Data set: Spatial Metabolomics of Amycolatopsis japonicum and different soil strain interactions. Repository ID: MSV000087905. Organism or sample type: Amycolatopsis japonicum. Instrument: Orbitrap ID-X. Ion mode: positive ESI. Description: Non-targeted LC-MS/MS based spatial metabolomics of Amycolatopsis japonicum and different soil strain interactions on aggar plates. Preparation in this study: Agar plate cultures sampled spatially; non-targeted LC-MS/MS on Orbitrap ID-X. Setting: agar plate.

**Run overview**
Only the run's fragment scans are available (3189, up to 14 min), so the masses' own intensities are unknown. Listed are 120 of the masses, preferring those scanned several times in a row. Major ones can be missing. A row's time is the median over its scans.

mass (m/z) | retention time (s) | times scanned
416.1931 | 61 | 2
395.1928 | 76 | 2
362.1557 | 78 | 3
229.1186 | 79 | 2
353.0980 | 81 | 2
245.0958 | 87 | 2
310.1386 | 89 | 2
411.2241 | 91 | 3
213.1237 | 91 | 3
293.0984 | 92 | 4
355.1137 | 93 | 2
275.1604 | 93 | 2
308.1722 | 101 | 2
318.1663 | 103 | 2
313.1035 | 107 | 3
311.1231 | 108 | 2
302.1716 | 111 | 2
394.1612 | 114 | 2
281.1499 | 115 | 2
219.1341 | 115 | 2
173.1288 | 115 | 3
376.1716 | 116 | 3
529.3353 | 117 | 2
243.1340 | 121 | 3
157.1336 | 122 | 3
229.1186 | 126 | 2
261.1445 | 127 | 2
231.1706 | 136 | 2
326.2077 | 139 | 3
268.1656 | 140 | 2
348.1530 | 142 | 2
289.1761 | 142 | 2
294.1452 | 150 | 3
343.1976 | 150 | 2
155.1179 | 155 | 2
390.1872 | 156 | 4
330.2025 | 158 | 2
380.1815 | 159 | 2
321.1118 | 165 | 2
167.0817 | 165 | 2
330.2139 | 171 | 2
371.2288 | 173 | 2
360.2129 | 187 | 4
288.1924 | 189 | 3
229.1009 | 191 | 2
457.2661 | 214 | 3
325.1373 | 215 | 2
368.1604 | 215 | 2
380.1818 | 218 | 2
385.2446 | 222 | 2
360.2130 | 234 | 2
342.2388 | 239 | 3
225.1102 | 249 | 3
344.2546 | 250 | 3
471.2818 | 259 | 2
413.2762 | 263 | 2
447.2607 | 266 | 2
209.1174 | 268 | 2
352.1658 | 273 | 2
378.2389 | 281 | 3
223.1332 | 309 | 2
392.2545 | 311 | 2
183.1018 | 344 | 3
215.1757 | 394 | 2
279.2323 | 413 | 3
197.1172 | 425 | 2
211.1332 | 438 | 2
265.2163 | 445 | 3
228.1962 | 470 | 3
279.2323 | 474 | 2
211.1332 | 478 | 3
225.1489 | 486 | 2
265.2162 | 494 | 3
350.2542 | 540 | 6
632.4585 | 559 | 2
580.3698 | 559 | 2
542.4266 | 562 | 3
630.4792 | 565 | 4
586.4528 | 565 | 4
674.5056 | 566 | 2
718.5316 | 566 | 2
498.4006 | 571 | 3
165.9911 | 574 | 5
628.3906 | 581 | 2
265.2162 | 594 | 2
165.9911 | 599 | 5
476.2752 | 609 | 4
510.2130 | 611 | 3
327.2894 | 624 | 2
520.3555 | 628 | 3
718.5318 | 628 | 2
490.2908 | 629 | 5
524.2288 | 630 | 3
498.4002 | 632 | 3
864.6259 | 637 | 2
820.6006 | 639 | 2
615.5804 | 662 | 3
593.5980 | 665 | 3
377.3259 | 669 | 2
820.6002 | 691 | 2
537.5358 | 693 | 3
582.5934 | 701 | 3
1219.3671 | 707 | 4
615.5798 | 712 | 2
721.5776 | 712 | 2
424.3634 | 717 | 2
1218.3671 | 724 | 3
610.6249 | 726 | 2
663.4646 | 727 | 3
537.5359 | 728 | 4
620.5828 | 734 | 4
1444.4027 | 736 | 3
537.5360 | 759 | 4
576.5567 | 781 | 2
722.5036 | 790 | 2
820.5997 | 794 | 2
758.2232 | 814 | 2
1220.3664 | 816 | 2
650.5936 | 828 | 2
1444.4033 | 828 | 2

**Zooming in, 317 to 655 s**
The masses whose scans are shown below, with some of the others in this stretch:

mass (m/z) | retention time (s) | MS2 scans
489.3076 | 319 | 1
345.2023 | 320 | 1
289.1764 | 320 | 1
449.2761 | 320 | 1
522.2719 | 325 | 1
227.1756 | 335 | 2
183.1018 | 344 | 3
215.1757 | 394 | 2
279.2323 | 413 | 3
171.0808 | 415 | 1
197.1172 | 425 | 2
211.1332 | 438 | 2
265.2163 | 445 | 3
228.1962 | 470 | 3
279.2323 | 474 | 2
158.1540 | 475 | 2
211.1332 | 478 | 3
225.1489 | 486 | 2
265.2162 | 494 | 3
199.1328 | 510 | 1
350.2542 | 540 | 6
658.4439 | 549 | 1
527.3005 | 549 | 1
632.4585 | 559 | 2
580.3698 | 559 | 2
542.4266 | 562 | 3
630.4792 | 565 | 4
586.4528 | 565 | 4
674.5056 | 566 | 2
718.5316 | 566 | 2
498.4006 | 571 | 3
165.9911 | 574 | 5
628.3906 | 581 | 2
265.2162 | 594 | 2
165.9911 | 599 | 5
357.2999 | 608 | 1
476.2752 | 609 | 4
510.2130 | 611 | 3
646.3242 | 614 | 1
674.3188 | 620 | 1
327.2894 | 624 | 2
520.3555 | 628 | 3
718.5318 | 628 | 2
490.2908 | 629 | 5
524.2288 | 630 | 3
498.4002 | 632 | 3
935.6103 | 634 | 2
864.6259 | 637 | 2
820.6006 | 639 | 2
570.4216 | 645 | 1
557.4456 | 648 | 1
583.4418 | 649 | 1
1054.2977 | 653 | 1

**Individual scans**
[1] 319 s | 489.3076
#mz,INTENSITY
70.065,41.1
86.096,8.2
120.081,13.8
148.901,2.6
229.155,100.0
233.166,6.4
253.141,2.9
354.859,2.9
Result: Ion formula C26H41N4O5+; adduct and structure open.
Assigned peaks: m/z 229.155 C11H21N2O3+ | m/z 120.081 C8H10N+ | m/z 86.096 C5H12N+ | m/z 70.065 C4H8N+

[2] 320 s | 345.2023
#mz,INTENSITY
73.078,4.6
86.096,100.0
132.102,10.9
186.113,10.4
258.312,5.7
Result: Ion formula C16H29N2O6+; adduct and structure open. Class: Carboxylic acids and derivatives.
Assigned peaks: m/z 186.113 C9H16NO3+ (C7H13NO3 lost) | m/z 132.102 C6H14NO2+ | m/z 86.096 C5H12N+

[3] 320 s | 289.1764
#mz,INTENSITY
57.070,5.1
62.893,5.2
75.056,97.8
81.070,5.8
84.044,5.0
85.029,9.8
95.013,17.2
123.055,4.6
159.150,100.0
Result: Ion C13H25N2O5+, likely [M+H]+ of C13H24N2O5; structure open. This scan alone may not settle the call.
Assigned peaks: m/z 123.055 C6H7N2O+ | m/z 95.013 C5H3O2+ | m/z 85.029 C4H5O2+ | m/z 84.044 C4H6NO+ | m/z 81.070 C6H9+ | m/z 75.056 C2H7N2O+ | m/z 57.070 C4H9+

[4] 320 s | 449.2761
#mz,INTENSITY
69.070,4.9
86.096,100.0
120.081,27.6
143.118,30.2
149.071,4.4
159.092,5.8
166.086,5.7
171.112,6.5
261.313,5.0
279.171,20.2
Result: Ion C23H37N4O5+, likely [M+H]+ of C23H36N4O5; structure open. Class: Polypeptides.
Assigned peaks: m/z 279.171 C15H23N2O3+ (C8H14N2O2 lost) | m/z 171.112 C8H15N2O2+ | m/z 166.086 C9H12NO2+ | m/z 159.092 C10H11N2+ | m/z 149.071 C8H9N2O+ | m/z 143.118 C7H15N2O+ | m/z 120.081 C8H10N+ | m/z 86.096 C5H12N+ | m/z 69.070 C5H9+

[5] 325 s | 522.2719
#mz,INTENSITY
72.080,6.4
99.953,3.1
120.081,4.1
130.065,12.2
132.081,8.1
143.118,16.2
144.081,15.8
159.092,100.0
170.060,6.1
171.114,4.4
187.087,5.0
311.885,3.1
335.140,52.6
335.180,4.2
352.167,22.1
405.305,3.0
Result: Ion C28H36N5O5+, likely [M+H]+ of C28H35N5O5; structure open.
Assigned peaks: m/z 352.167 C22H24O4+• | m/z 187.087 C11H11N2O+ | m/z 170.060 C11H8NO+ | m/z 159.092 C10H11N2+ | m/z 144.081 C10H10N+ | m/z 143.118 C7H15N2O+ | m/z 132.081 C9H10N+ | m/z 130.065 C9H8N+ | m/z 120.081 C8H10N+ | m/z 72.080 C4H10N+
Possible structures for C28H35N5O5 [M+H]+ (probability): CC(C)CC(N)C(=O)NCC(=O)NC(Cc1c[nH]c2ccccc12)C(=O)NC(Cc1ccccc1)C(=O)O (in silico) (0.15) | something else (0.85)

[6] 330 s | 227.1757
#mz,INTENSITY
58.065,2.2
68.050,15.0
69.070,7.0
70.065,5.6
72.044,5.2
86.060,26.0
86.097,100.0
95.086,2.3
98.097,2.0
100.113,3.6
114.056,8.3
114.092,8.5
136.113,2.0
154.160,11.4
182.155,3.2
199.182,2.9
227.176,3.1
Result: Ion formula C12H23N2O2+; adduct and structure open. Class: Carboxylic acids and derivatives.
Assigned peaks: m/z 227.176 precursor | m/z 114.092 C6H12NO+ (C6H11NO lost) | m/z 114.056 C5H8NO2+ (C7H15N lost) | m/z 86.097 C5H12N+ (C7H11NO2 lost) | m/z 86.060 C4H8NO+ (C8H15NO lost) | m/z 72.044 C3H6NO+ (C9H17NO lost) | m/z 70.065 C4H8N+ (C8H15NO2 lost) | m/z 69.070 C5H9+ (C7H14N2O2 lost) | m/z 68.050 C4H6N+ (C8H17NO2 lost)

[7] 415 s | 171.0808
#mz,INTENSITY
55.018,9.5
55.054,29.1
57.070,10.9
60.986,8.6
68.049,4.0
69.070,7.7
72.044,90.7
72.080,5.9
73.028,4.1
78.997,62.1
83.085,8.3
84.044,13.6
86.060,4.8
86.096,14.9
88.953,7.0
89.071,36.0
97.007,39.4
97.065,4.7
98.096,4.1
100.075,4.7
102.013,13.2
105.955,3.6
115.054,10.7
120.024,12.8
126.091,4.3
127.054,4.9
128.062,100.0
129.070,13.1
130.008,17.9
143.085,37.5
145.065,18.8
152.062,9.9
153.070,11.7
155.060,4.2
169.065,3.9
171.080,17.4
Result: Precursor loses H2O to 153.070, CO to 143.085, C2H2O to 129.070. By mass alone: 143.085 C11H11+, 129.070 C10H9+, 115.054 C9H7+. No confident formula. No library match.

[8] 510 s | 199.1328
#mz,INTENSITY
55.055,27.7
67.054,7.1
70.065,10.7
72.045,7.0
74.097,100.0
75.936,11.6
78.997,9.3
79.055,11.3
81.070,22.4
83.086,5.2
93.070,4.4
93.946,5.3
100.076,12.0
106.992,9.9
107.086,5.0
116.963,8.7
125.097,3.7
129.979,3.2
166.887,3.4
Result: By mass alone: 83.086 C6H11+, 81.070 C6H9+, 79.055 C6H7+, 74.097 C4H12N+, 67.054 C5H7+, 55.055 C4H7+. No confident formula. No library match.

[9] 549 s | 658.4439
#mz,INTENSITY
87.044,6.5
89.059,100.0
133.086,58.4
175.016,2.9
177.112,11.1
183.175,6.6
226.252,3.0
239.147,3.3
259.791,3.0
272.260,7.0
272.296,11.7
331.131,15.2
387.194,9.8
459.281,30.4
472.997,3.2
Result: Tentative formulas, best first: C35H65NO8P+ 0.72. The first would be C35H64NO8P as [M+H]+. If C35H65NO8P+: fragment formulas: 387.194 C19H32O6P+, 331.131 C15H24O6P+, 183.175 C12H23O+, 87.044 C4H7O2+. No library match.

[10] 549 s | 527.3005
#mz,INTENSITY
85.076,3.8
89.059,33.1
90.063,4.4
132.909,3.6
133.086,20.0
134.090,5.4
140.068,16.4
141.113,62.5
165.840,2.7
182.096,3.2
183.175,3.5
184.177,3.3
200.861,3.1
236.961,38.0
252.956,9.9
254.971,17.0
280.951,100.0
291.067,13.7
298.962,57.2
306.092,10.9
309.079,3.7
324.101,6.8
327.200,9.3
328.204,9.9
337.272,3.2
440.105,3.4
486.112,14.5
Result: By mass alone: 141.113 C6H13N4+, 133.086 C6H13O3+, 89.059 C4H9O2+. Possible markers: 133.086 (polyethylene glycol unit), 89.059 (polyethylene glycol unit). No confident formula. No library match.

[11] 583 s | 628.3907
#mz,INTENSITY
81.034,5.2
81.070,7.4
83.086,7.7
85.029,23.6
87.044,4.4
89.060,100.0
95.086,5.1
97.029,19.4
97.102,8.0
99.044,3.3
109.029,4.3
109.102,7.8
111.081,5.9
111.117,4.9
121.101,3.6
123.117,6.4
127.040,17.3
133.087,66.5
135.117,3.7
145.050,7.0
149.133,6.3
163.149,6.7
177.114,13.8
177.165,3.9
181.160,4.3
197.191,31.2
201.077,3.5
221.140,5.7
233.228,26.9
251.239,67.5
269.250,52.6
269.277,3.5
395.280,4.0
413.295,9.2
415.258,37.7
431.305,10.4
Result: Best ion formula, uncertain: C29H58NO13+. Another ion of the same compound would help confirm this.

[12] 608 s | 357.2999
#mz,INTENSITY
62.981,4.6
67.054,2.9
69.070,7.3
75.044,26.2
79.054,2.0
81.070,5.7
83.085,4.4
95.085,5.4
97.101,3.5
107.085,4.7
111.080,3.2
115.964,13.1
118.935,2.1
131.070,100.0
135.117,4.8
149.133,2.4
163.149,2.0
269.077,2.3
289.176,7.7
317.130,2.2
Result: Best ion formula, uncertain: C21H41O4+.
Assigned peaks: m/z 135.117 C10H15+ | m/z 131.070 C6H11O3+ | m/z 107.085 C8H11+ | m/z 95.085 C7H11+ | m/z 83.085 C6H11+ | m/z 81.070 C6H9+ | m/z 75.044 C3H7O2+ | m/z 69.070 C5H9+

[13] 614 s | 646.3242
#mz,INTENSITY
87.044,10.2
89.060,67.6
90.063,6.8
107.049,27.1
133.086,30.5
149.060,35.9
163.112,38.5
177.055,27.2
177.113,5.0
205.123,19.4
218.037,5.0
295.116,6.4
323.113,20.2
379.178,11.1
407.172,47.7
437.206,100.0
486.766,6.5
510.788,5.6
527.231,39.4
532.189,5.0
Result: By mass alone: 163.112 C11H15O+, 133.086 C6H13O3+, 107.049 C7H7O+, 89.060 C4H9O2+, 87.044 C4H7O2+. Possible markers: 133.086 (polyethylene glycol unit), 89.060 (polyethylene glycol unit). No confident formula. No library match.

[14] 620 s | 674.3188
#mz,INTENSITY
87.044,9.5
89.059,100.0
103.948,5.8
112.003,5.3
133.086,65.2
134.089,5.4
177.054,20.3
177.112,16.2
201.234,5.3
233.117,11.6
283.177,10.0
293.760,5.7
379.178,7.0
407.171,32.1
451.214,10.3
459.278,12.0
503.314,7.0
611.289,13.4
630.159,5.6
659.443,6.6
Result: By mass alone: 133.086 C6H13O3+, 112.003 C4H2NO3+, 89.059 C4H9O2+, 87.044 C4H7O2+. Possible markers: 133.086 (polyethylene glycol unit), 89.059 (polyethylene glycol unit). No confident formula. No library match.

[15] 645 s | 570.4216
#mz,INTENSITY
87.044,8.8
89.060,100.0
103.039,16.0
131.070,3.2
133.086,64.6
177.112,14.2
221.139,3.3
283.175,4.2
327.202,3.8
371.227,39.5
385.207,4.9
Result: Ion C28H60NO10+, likely [M+NH4]+ of C28H56O10; structure open.
Assigned peaks: m/z 385.207 C16H33O10+ (C12H27N lost) | m/z 371.227 C16H35O9+ (C12H25NO lost) | m/z 283.175 C12H27O7+ | m/z 177.112 C8H17O4+ | m/z 133.086 C6H13O3+ | m/z 103.039 C4H7O3+ | m/z 89.060 C4H9O2+ | m/z 87.044 C4H7O2+

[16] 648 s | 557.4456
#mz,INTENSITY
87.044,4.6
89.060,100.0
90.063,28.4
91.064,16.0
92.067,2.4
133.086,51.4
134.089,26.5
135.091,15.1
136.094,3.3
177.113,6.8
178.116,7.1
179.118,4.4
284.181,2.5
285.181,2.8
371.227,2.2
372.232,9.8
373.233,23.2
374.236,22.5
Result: Likely Octaethylene glycol monododecyl ether, CCCCCCCCCCCCOCCOCCOCCOCCOCCOCCOCCOCCO or a close isomer (C28H58O9, [M+NH4]+). Class: Organooxygen compounds. What was isolated is the M+1 isotope of that ion.

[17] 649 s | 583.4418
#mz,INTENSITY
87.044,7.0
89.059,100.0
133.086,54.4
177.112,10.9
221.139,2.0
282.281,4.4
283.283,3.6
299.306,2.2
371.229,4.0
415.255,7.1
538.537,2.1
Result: [M+H]+ of C30H62O10: Polidocanol, CCCCCCCCCCCCOCCOCCOCCOCCOCCOCCOCCOCCOCCO, or an isomer much like it. Class: Organooxygen compounds.
Assigned peaks: m/z 177.112 C8H17O4+ | m/z 133.086 C6H13O3+ | m/z 89.059 C4H9O2+ | m/z 87.044 C4H7O2+

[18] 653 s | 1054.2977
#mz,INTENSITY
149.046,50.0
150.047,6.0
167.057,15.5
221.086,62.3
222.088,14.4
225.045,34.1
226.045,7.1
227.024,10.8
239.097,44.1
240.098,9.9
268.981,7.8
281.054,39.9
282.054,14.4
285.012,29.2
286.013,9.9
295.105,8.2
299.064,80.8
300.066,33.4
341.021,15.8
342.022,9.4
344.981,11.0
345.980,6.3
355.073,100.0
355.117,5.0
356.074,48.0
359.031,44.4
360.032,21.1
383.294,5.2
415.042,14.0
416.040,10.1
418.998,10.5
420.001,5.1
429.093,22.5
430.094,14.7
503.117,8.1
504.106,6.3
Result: By mass alone: 167.057 C6H7N4O2+, 149.046 C6H5N4O+. No confident formula. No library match.

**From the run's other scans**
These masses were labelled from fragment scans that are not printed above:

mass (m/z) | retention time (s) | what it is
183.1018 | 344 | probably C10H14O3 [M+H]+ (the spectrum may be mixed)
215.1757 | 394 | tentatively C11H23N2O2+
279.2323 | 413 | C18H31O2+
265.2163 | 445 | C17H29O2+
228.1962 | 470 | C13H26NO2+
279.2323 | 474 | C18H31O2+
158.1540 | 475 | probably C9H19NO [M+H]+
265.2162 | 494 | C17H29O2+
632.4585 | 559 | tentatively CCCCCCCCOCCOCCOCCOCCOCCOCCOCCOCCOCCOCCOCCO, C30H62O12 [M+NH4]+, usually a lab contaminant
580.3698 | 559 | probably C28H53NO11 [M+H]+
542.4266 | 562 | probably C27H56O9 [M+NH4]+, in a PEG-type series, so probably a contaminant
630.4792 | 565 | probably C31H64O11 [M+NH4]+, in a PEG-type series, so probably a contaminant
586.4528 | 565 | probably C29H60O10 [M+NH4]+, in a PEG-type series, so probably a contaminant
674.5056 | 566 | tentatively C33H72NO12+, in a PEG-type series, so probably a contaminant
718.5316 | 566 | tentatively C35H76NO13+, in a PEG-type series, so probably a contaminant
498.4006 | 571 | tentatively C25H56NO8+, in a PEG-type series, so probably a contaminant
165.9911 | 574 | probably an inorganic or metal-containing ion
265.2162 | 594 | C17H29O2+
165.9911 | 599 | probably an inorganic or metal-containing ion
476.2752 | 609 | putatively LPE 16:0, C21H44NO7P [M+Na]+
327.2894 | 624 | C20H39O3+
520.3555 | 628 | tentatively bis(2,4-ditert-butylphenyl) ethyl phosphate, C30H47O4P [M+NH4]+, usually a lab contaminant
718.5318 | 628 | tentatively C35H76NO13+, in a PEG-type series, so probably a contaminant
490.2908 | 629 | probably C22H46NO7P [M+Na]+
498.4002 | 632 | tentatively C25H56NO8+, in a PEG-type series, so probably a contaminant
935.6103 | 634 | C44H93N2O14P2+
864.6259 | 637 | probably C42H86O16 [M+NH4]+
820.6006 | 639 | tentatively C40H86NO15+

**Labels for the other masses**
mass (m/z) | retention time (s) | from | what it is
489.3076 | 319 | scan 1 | C26H41N4O5+
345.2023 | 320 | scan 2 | C16H29N2O6+
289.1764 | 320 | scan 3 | probably C13H24N2O5 [M+H]+
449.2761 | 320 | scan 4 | probably C23H36N4O5 [M+H]+
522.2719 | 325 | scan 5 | probably C28H35N5O5 [M+H]+
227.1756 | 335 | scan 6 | C12H23N2O2+
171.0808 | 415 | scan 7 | unknown
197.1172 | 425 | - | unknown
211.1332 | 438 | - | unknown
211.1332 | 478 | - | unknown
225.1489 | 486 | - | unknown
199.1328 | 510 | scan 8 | unknown
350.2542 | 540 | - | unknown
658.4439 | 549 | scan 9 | unknown
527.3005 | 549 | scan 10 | unknown
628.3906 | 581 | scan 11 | tentatively C29H58NO13+
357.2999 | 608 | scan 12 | tentatively C21H41O4+
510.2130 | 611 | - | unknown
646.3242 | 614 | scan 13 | unknown
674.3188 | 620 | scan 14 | unknown
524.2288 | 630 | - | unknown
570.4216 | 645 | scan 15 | probably C28H56O10 [M+NH4]+
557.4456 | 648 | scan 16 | perhaps an isotope peak of C28H62NO9+
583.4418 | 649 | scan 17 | Polidocanol or an isomer, C30H62O10 [M+H]+, usually a lab contaminant
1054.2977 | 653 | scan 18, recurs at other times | unknown (perhaps background, or a peak's tail)